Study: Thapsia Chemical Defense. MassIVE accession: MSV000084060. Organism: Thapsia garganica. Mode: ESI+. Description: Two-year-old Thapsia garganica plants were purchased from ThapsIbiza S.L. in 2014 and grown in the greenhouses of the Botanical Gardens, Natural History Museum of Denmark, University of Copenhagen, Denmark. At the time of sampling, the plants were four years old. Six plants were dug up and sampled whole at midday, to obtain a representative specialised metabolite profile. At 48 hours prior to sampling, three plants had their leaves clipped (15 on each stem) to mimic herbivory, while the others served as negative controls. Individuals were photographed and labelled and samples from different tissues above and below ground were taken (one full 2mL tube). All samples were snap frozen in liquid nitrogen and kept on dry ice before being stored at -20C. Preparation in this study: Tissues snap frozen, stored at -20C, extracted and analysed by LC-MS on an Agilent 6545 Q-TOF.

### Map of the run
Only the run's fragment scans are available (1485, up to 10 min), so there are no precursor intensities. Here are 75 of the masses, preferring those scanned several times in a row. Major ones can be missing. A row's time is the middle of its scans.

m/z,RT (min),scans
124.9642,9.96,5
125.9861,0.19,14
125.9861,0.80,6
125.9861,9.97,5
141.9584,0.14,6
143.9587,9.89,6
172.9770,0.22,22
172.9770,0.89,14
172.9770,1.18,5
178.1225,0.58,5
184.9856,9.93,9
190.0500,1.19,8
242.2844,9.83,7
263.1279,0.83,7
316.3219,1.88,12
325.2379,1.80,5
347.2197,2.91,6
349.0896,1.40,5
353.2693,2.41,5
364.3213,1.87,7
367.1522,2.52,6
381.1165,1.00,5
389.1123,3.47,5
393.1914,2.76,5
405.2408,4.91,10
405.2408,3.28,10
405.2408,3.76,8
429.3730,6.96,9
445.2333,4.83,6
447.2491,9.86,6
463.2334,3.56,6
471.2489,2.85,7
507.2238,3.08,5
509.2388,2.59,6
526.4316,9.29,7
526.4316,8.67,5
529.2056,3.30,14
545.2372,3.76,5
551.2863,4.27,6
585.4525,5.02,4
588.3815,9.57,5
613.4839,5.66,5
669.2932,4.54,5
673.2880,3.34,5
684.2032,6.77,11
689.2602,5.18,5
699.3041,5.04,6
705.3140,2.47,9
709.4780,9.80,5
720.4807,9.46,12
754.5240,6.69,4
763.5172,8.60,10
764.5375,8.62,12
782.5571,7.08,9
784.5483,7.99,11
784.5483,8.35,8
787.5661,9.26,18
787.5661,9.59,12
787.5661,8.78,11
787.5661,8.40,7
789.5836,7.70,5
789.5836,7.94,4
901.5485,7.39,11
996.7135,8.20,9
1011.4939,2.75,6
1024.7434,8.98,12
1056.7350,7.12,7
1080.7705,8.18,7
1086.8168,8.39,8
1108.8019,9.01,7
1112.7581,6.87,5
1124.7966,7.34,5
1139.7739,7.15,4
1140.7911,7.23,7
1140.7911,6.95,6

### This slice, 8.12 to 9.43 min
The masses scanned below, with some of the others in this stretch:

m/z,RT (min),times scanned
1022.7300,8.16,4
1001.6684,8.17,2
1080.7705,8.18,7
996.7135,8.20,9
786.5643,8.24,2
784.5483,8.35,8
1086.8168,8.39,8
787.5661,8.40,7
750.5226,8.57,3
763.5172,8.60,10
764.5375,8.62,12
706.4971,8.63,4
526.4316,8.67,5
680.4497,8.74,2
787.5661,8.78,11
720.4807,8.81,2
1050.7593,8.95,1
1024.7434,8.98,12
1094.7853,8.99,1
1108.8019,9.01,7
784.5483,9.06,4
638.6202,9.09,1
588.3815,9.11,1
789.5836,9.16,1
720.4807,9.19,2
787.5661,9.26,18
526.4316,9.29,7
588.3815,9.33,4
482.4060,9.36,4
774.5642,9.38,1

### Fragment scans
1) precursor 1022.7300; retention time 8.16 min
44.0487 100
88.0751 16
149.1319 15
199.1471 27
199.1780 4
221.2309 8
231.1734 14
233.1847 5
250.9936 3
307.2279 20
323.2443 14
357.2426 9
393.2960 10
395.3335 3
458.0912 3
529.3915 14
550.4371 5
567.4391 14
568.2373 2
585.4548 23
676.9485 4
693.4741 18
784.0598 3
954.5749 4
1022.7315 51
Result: Low-mass fragments fit 149.1319 C11H17+, 88.0751 C4H10NO+, 44.0487 C2H6N+. No confident formula. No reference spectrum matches.

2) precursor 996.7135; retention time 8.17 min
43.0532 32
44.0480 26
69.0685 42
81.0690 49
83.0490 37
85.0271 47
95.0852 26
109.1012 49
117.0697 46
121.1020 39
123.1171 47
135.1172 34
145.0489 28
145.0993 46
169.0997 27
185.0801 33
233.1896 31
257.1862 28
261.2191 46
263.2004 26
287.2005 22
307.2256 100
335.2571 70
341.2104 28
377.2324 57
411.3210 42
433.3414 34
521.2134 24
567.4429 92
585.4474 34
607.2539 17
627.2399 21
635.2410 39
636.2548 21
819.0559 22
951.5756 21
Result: Low-mass fragments fit 135.1172 C10H15+, 123.1171 C9H15+, 121.1020 C9H13+, 117.0697 C9H9+, 109.1012 C8H13+, 95.0852 C7H11+, 69.0685 C5H9+, 43.0532 C3H7+. No confident formula. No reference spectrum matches.

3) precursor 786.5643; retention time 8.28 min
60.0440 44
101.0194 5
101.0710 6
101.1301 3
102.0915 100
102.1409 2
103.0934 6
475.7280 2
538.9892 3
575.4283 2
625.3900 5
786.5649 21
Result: Ion formula probably C43H81NO9P+. This scan alone may not settle the call. Estimated probability 0.67.

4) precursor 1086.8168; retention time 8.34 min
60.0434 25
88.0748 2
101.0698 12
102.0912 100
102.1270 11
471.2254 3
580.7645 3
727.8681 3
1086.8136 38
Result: Low-mass fragments fit 102.1270 C6H16N+, 101.0698 C4H9N2O+, 60.0434 C2H6NO+. No confident formula. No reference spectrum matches.

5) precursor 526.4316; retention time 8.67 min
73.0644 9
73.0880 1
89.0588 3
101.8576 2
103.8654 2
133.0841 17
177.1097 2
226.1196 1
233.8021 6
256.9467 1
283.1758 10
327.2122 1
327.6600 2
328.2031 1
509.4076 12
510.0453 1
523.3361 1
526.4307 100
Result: Ion formula probably C27H60NO8+. This scan alone may not settle the call.

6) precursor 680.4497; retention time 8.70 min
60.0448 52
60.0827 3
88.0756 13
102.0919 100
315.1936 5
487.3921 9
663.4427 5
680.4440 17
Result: Low-mass fragments fit 102.0919 C5H12NO+, 88.0756 C4H10NO+, 60.0448 C2H6NO+. Candidate ion formulas, none certain: C34H67NO10P+, score 0.22. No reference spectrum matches.

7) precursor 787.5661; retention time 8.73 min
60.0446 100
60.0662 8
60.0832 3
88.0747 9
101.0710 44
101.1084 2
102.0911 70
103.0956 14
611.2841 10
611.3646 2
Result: Low-mass fragments fit 101.0710 C4H9N2O+, 88.0747 C4H10NO+, 60.0446 C2H6NO+. No confident formula. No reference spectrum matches.

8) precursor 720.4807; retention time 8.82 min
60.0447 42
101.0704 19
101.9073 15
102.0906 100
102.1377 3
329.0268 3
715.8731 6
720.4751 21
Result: Low-mass fragments fit 101.0704 C4H9N2O+, 60.0447 C2H6NO+. No confident formula. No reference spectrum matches.

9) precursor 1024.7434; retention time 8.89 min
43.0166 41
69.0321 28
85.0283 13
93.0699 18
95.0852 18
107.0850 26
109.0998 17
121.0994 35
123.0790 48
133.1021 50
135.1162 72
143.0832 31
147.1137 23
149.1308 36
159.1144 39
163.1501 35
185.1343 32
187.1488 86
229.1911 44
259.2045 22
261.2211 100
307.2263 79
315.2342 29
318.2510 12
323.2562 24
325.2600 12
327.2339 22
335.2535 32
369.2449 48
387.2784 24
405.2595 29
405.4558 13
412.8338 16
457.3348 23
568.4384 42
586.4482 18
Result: Low-mass fragments fit 135.1162 C10H15+, 107.0850 C8H11+, 95.0852 C7H11+, 93.0699 C7H9+, 85.0283 C4H5O2+, 43.0166 C2H3O+. No confident formula. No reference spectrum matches.

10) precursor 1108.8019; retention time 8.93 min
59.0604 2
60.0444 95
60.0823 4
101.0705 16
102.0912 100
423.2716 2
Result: Low-mass fragments fit 101.0705 C4H9N2O+, 60.0444 C2H6NO+. No confident formula. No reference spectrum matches.

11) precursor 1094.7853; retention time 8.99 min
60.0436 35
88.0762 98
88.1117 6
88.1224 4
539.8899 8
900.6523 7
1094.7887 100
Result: Low-mass fragments fit 88.1117 C5H14N+, 88.0762 C4H10NO+, 60.0436 C2H6NO+. No confident formula. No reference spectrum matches.

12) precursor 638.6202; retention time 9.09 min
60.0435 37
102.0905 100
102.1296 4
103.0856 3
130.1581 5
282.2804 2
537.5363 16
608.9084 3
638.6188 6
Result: Ion formula probably C39H80N3O3+. Estimated probability 0.60.
Peaks: m/z 638.6188 precursor | m/z 537.5363 C34H69N2O2+ (loss of C5H11NO) | m/z 130.1581 C8H20N+ | m/z 102.0905 C5H12NO+ | m/z 60.0435 C2H6NO+

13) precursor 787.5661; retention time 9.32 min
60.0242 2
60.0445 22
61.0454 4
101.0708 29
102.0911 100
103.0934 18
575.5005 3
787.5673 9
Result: Low-mass fragments fit 101.0708 C4H9N2O+, 60.0445 C2H6NO+. No confident formula. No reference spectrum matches.

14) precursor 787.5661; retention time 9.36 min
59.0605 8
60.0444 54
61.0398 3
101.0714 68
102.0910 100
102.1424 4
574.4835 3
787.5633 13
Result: Low-mass fragments fit 101.0714 C4H9N2O+, 60.0444 C2H6NO+, 59.0605 C2H7N2+. No confident formula. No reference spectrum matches.

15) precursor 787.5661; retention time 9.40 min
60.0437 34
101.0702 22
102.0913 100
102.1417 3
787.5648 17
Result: Low-mass fragments fit 101.0702 C4H9N2O+, 60.0437 C2H6NO+. No confident formula. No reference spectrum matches.

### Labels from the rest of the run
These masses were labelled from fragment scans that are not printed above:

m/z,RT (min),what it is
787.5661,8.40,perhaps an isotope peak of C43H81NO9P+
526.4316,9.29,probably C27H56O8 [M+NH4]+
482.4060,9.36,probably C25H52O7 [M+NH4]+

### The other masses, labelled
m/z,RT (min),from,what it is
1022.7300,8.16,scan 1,unassigned
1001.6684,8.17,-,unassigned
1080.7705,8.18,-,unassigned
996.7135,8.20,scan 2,unassigned
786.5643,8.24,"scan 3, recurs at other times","tentatively C43H81NO9P+ (perhaps background, or a peak's tail)"
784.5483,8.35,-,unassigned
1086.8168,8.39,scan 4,unassigned
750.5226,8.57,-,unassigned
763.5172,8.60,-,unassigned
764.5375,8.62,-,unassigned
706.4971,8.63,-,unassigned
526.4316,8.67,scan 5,tentatively C27H60NO8+
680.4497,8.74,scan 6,unassigned
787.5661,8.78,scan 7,unassigned
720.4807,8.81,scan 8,unassigned
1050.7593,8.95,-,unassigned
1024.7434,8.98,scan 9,unassigned
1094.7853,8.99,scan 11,unassigned
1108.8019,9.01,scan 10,unassigned
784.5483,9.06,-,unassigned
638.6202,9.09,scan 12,tentatively C39H80N3O3+
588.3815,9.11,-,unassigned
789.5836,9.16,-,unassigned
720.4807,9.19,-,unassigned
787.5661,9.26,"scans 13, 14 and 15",unassigned
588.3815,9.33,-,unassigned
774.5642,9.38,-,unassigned